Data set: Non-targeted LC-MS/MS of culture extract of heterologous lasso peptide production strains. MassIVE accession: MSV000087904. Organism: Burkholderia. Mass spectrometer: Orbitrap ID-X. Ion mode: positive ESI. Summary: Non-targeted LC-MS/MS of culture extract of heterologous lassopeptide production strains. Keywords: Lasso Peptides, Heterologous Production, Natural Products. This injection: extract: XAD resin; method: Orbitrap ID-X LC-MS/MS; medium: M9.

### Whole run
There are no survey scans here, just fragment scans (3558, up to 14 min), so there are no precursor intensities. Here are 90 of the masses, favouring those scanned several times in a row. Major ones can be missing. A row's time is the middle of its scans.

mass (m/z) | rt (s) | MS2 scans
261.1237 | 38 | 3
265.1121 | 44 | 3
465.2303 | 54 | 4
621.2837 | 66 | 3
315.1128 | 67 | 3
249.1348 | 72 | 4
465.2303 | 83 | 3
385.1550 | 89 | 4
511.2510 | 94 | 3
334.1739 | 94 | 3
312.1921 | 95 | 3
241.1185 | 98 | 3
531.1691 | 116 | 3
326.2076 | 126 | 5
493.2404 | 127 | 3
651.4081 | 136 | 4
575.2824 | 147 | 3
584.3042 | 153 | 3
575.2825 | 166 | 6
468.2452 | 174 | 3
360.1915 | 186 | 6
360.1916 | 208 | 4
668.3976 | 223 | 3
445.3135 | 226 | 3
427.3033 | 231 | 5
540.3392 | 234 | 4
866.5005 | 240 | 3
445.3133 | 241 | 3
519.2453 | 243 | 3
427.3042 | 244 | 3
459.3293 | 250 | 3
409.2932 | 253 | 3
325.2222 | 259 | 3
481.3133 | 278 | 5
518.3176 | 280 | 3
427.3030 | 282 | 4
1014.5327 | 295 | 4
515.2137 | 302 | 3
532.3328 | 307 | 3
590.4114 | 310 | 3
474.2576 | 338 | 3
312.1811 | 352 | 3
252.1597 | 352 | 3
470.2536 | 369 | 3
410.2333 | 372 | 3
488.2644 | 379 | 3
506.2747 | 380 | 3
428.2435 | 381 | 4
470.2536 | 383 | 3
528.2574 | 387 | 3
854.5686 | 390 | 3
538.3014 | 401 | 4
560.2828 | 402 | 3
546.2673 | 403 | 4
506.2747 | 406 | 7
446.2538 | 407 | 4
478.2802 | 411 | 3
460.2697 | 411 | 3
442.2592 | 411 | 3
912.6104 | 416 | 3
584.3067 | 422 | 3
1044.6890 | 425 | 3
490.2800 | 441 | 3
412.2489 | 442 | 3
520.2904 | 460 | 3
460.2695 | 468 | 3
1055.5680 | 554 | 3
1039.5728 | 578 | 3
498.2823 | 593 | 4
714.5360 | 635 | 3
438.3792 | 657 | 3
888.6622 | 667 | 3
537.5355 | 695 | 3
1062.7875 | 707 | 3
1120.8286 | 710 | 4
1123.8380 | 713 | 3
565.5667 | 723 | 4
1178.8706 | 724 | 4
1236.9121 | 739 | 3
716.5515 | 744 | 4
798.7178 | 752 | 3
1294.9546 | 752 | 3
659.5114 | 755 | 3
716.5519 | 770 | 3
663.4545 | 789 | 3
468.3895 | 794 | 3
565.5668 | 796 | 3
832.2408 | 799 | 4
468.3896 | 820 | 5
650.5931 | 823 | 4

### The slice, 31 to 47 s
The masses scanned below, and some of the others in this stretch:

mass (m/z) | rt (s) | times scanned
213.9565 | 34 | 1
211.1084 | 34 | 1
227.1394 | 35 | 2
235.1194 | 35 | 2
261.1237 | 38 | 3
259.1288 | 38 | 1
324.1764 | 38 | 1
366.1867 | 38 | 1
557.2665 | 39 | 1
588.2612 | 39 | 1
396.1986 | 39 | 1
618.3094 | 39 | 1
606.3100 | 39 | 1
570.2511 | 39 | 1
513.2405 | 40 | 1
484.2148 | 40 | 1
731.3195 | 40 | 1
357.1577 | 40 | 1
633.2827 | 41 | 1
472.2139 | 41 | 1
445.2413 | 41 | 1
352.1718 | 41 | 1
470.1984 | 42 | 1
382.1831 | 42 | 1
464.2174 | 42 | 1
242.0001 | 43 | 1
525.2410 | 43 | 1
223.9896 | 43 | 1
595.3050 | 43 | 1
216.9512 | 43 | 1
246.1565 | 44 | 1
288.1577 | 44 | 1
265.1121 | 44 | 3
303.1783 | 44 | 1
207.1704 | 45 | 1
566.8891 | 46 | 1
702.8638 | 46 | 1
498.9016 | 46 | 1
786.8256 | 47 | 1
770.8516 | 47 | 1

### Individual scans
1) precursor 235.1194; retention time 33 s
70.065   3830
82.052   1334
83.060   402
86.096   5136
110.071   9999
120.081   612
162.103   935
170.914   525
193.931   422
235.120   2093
[M+H]+ of C11H14N4O2: Cyclo(his-pro), O=C1C(Cc2cnc[nH]2)N=C(O)C2CCCN12. Class: Carboxylic acids and derivatives.
Peak assignments:
- 70.065 C4H8N+ pyrrolinium (proline/pyrrolidine immonium)
- 83.060 C4H7N2+ (*Cc1cnc[nH]1)
- 86.096 C5H12N+
- 110.071 C5H8N3+ histidine immonium
- 120.081 C8H10N+
- 162.103 C9H12N3+
- 235.120 precursor
Candidates for C11H14N4O2 [M+H]+, with the chance of each:
- Cyclo(his-pro), O=C1C(Cc2cnc[nH]2)N=C(O)C2CCCN12: 96%
- not listed: 4%

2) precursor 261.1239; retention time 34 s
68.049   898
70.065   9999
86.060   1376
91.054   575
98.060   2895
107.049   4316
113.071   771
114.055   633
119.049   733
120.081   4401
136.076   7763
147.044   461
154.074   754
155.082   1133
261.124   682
[M+H]+, C14H16N2O3, O=C1C(Cc2ccc(O)cc2)N=C(O)C2CCCN12, cyclo(tyrosyl-prolyl) [level 2].
Peak assignments:
- 70.065 C4H8N+ pyrrolinium (proline/pyrrolidine immonium)
- 98.060 C5H8NO+
- 107.049 C7H7O+ hydroxybenzyl
- 113.071 C5H9N2O+
- 119.049 C8H7O+
- 136.076 C8H10NO+ tyrosine immonium
- 147.044 C9H7O2+
- 155.082 C7H11N2O2+ (*C1N=C(O)C2CCCN2C1=O)
- 261.124 precursor

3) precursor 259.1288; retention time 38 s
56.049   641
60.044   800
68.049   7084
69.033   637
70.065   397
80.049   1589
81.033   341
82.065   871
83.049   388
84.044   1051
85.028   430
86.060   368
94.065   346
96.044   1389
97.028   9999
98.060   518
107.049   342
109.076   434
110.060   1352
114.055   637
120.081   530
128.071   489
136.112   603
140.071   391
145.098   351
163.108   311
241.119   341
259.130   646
Ion C11H19N2O5+, likely [M+H]+ of C11H18N2O5; structure open.
Peak assignments:
- 56.049 C3H6N+
- 60.044 C2H6NO+
- 68.049 C4H6N+
- 69.033 C4H5O+
- 80.049 C5H6N+
- 82.065 C5H8N+
- 84.044 C4H6NO+
- 85.028 C4H5O2+
- 96.044 C5H6NO+
- 97.028 C5H5O2+
- 98.060 C5H8NO+
- 109.076 C6H9N2+
- 110.060 C6H8NO+
- 114.055 C5H8NO2+
- 120.081 C8H10N+
- 128.071 C6H10NO2+
- 136.112 C9H14N+
- 259.130 precursor

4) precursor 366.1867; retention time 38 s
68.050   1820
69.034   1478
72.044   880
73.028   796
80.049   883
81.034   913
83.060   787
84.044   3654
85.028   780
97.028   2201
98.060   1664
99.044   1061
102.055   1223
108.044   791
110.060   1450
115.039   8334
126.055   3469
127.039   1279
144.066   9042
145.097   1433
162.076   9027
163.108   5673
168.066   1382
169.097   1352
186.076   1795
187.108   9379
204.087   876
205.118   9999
Ion C14H28N3O8+, likely [M+H]+ of C14H27N3O8; structure open. Class: Organooxygen compounds.
Peak assignments:
- 68.050 C4H6N+
- 69.034 C4H5O+
- 72.044 C3H6NO+
- 73.028 C3H5O2+
- 80.049 C5H6N+
- 81.034 C5H5O+
- 83.060 C4H7N2+
- 84.044 C4H6NO+
- 85.028 C4H5O2+
- 97.028 C5H5O2+
- 98.060 C5H8NO+
- 99.044 C5H7O2+
- 102.055 C4H8NO2+
- 108.044 C6H6NO+
- 110.060 C6H8NO+
- 115.039 C5H7O3+
- 126.055 C6H8NO2+
- 127.039 C6H7O3+
- 144.066 C6H10NO3+
- 145.097 C6H13N2O2+
- 162.076 C6H12NO4+
- 163.108 C6H15N2O3+
- 168.066 C8H10NO3+
- 169.097 C8H13N2O2+
- 186.076 C8H12NO4+
- 187.108 C8H15N2O3+
- 204.087 C8H14NO5+
- 205.118 C8H17N2O4+

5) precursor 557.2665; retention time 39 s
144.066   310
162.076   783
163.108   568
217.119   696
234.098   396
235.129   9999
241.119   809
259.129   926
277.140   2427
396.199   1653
Ion C21H41N4O13+, likely [M+H]+ of C21H40N4O13; structure open. Class: Organooxygen compounds.
Peak assignments:
- 162.076 C6H12NO4+
- 163.108 C6H15N2O3+
- 217.119 C9H17N2O4+
- 235.129 C9H19N2O5+
- 241.119 C11H17N2O4+
- 259.129 C11H19N2O5+
- 277.140 C11H21N2O6+

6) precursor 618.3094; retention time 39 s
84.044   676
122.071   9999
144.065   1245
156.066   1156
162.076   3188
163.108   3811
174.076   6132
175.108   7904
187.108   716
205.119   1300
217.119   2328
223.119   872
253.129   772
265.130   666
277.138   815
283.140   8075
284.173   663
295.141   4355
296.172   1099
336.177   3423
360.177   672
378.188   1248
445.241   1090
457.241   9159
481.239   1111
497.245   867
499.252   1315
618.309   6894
Low-mass fragments fit 174.076 C7H12NO4+, 163.108 C6H15N2O3+, 162.076 C6H12NO4+, 156.066 C7H10NO3+, 144.065 C6H10NO3+, 122.071 C6H8N3+, 84.044 C4H6NO+.

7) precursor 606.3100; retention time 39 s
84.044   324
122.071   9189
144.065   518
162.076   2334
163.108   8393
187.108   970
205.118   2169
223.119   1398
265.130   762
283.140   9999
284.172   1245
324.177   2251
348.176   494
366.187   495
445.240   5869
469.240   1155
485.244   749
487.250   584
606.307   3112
Candidate ion formulas, none certain: C24H44N7O11+, score 0.30. Low-mass fragments fit 163.108 C6H15N2O3+, 162.076 C6H12NO4+, 144.065 C6H10NO3+, 122.071 C6H8N3+.

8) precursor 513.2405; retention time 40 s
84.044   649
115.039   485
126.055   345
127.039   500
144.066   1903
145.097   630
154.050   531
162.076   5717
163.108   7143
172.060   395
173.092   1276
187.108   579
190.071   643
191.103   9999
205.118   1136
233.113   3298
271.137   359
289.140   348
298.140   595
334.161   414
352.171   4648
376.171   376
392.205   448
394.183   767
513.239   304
Ion C19H37N4O12+, likely [M+H]+ of C19H36N4O12; structure open.
Peak assignments:
- 84.044 C4H6NO+
- 115.039 C5H7O3+
- 127.039 C6H7O3+
- 144.066 C6H10NO3+
- 145.097 C6H13N2O2+
- 154.050 C7H8NO3+
- 162.076 C6H12NO4+
- 163.108 C6H15N2O3+
- 173.092 C7H13N2O3+
- 187.108 C8H15N2O3+
- 190.071 C7H12NO5+
- 191.103 C7H15N2O4+
- 205.118 C8H17N2O4+
- 233.113 C9H17N2O5+
- 334.161 C13H24N3O7+
- 352.171 C13H26N3O8+
- 394.183 C15H28N3O9+
- 513.239 precursor

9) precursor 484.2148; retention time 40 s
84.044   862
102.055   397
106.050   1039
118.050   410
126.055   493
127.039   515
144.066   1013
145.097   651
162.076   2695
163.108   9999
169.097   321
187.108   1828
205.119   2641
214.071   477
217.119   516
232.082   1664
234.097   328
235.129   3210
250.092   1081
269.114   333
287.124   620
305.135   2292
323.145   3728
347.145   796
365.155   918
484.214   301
Ion C18H34N3O12+, likely [M+H]+ of C18H33N3O12; structure open. Class: Organooxygen compounds.
Peak assignments:
- 84.044 C4H6NO+
- 106.050 C3H8NO3+
- 118.050 C4H8NO3+
- 126.055 C6H8NO2+
- 127.039 C6H7O3+
- 144.066 C6H10NO3+
- 145.097 C6H13N2O2+
- 162.076 C6H12NO4+
- 163.108 C6H15N2O3+
- 187.108 C8H15N2O3+
- 205.119 C8H17N2O4+
- 214.071 C9H12NO5+
- 217.119 C9H17N2O4+
- 232.082 C9H14NO6+
- 235.129 C9H19N2O5+
- 250.092 C9H16NO7+
- 287.124 C12H19N2O6+
- 305.135 C12H21N2O7+
- 323.145 C12H23N2O8+
- 347.145 C14H23N2O8+
- 365.155 C14H25N2O9+
- 484.214 precursor

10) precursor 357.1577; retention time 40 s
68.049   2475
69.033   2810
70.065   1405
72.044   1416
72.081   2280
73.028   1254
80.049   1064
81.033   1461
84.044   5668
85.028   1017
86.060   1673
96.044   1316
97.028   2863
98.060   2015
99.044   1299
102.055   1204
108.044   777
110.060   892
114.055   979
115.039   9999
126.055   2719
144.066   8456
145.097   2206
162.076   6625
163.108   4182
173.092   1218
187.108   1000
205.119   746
Candidate ion formulas, none certain: C16H26N2O5P+, score 0.48. Low-mass fragments fit 173.092 C7H13N2O3+, 163.108 C6H15N2O3+, 162.076 C6H12NO4+, 145.097 C6H13N2O2+, 144.066 C6H10NO3+, 126.055 C6H8NO2+, 115.039 C5H7O3+, 114.055 C5H8NO2+, 110.060 C6H8NO+, 108.044 C6H6NO+, 102.055 C4H8NO2+, 99.044 C5H7O2+, 98.060 C5H8NO+, 97.028 C5H5O2+, 96.044 C5H6NO+, 86.060 C4H8NO+, 85.028 C4H5O2+, 84.044 C4H6NO+, 81.033 C5H5O+, 80.049 C5H6N+, 73.028 C3H5O2+, 72.081 C4H10N+, 72.044 C3H6NO+, 70.065 C4H8N+, 69.033 C4H5O+, 68.049 C4H6N+. Commonly read as 84.044 (glutamate or glutamine fragment), though other structures fit.

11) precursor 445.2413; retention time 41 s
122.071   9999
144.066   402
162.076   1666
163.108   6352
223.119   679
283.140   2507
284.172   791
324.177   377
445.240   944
Candidate ion formulas, none certain: C18H33N6O7+, score 0.09. Low-mass fragments fit 163.108 C6H15N2O3+, 162.076 C6H12NO4+, 122.071 C6H8N3+.

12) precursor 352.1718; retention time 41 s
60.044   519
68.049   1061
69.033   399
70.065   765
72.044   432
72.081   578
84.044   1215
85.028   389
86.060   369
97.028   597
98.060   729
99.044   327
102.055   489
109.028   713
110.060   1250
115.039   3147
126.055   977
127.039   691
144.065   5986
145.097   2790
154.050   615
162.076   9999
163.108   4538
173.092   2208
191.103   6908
Ion C13H26N3O8+, likely [M+H]+ of C13H25N3O8; structure open. Class: Organooxygen compounds.
Peak assignments:
- 60.044 C2H6NO+
- 68.049 C4H6N+
- 70.065 C4H8N+
- 72.044 C3H6NO+
- 72.081 C4H10N+
- 84.044 C4H6NO+
- 97.028 C5H5O2+
- 98.060 C5H8NO+
- 102.055 C4H8NO2+
- 109.028 C6H5O2+
- 110.060 C6H8NO+
- 115.039 C5H7O3+
- 126.055 C6H8NO2+
- 127.039 C6H7O3+
- 144.065 C6H10NO3+
- 145.097 C6H13N2O2+
- 154.050 C7H8NO3+
- 162.076 C6H12NO4+
- 163.108 C6H15N2O3+
- 173.092 C7H13N2O3+
- 191.103 C7H15N2O4+

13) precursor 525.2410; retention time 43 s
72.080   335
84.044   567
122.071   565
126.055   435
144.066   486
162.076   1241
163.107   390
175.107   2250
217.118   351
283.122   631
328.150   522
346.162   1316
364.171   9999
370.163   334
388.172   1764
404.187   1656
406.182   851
Composition C20H37N4O12+; not identified further. This ion alone may not settle the call.
Peak assignments:
- 84.044 C4H6NO+
- 122.071 C6H8N3+
- 126.055 C6H8NO2+
- 144.066 C6H10NO3+
- 162.076 C6H12NO4+
- 175.107 C7H15N2O3+
- 328.150 C14H22N3O6+
- 364.171 C14H26N3O8+
- 388.172 C18H28O9+•
- 404.187 C13H30N3O11+
- 406.182 C16H28N3O9+

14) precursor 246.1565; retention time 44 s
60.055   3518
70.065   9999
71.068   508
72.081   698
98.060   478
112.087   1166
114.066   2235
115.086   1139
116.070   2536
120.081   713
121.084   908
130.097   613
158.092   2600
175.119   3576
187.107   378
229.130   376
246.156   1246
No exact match. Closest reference: 2-(2-amino-5-carbamimidamidopentanamido)-3-methylpentanoic acid, CCC(C)C(NC(=O)C(N)CCCN=C(N)N)C(=O)O ([M+H]+ 288.2030), shifted by -42.0470 (-C3H6). That gives C9H19N5O3 ([M+H]+). The scaffold is a hypothesis.
Peak assignments:
- 70.065 C4H8N+
- 72.081 C4H10N+
- 98.060 C5H8NO+
- 112.087 C5H10N3+
- 114.066 C4H8N3O+
- 115.086 C5H11N2O+
- 116.070 C5H10NO2+
- 130.097 C5H12N3O+
- 158.092 C6H12N3O2+
- 175.119 C6H15N4O2+
- 187.107 C8H15N2O3+
- 229.130 C9H17N4O3+
- 246.156 precursor

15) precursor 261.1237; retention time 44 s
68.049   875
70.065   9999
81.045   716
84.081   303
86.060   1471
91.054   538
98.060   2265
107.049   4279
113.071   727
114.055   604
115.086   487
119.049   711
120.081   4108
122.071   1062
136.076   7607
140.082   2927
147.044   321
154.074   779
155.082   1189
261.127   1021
Formula C14H16N2O3, ion [M+H]+. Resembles cyclo(tyrosyl-prolyl) (O=C1C(Cc2ccc(O)cc2)N=C(O)C2CCCN12) but not peak for peak; possibly an isomer. Class: Organic acids and derivatives > Carboxylic acids and derivatives.
Peak assignments:
- 70.065 C4H8N+
- 98.060 C5H8NO+
- 107.049 C7H7O+
- 113.071 C5H9N2O+
- 119.049 C8H7O+
- 136.076 C8H10NO+
- 147.044 C9H7O2+
- 155.082 C7H11N2O2+

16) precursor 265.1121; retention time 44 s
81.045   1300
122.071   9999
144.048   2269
Composition C12H17N4OS+; not identified further. Class: Diazines.
Peak assignments:
- 81.045 C4H5N2+
- 122.071 C6H8N3+
- 144.048 C6H10NOS+

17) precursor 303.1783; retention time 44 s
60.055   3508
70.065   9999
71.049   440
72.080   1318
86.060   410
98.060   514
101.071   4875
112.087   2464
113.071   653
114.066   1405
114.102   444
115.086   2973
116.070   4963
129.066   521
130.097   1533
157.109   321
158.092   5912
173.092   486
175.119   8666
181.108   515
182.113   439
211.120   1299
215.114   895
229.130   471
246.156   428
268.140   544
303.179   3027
Composition C11H23N6O4+; not identified further.
Peak assignments:
- 70.065 C4H8N+
- 71.049 C4H7O+
- 72.080 C4H10N+
- 86.060 C4H8NO+
- 98.060 C5H8NO+
- 101.071 C4H9N2O+
- 112.087 C5H10N3+
- 113.071 C5H9N2O+
- 114.066 C4H8N3O+
- 114.102 C5H12N3+
- 115.086 C5H11N2O+
- 116.070 C5H10NO2+
- 129.066 C5H9N2O2+
- 130.097 C5H12N3O+
- 158.092 C6H12N3O2+
- 173.092 C7H13N2O3+
- 175.119 C6H15N4O2+
- 181.108 C8H13N4O+
- 182.113 C5H16N3O4+
- 211.120 C9H15N4O2+
- 215.114 C8H15N4O3+
- 229.130 C9H17N4O3+
- 246.156 C9H20N5O3+
- 268.140 C11H18N5O3+
- 303.179 precursor

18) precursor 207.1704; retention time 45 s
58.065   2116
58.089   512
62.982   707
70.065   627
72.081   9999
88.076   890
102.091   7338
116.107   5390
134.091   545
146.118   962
Composition C9H23N2O3+; not identified further. Class: Organonitrogen compounds.
Peak assignments:
- 58.065 C3H8N+
- 70.065 C4H8N+
- 72.081 C4H10N+
- 88.076 C4H10NO+
- 102.091 C5H12NO+
- 116.107 C6H14NO+
- 146.118 C7H16NO2+

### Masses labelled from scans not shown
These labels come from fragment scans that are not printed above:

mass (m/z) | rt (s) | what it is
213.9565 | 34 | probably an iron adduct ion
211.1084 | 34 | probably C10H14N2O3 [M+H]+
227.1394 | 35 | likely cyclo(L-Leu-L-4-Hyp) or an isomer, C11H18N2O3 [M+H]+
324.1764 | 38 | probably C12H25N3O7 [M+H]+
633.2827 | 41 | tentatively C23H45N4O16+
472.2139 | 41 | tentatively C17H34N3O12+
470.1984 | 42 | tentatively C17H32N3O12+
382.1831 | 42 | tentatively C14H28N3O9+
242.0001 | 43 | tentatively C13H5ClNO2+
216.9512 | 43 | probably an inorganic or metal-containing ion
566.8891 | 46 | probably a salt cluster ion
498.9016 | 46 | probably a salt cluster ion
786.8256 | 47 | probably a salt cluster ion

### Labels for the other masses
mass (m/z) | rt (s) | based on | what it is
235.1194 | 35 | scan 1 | Cyclo(his-pro), C11H14N4O2 [M+H]+
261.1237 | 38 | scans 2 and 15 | putatively cyclo(tyrosyl-prolyl), C14H16N2O3 [M+H]+
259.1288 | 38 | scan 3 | probably C11H18N2O5 [M+H]+
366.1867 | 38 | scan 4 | probably C14H27N3O8 [M+H]+
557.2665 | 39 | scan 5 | probably C21H40N4O13 [M+H]+
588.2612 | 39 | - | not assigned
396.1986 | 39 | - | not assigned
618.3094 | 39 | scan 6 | not assigned
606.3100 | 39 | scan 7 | not assigned
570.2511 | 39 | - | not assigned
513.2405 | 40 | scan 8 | probably C19H36N4O12 [M+H]+
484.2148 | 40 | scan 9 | probably C18H33N3O12 [M+H]+
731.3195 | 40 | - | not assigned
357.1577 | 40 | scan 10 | not assigned
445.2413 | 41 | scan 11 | not assigned
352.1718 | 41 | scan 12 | probably C13H25N3O8 [M+H]+
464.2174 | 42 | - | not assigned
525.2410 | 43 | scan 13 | probably C20H37N4O12+
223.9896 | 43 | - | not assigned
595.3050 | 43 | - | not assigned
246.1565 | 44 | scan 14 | probably C9H19N5O3 [M+H]+
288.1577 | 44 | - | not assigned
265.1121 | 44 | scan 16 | C12H17N4OS+
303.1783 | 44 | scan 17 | C11H23N6O4+
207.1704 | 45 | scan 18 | C9H23N2O3+
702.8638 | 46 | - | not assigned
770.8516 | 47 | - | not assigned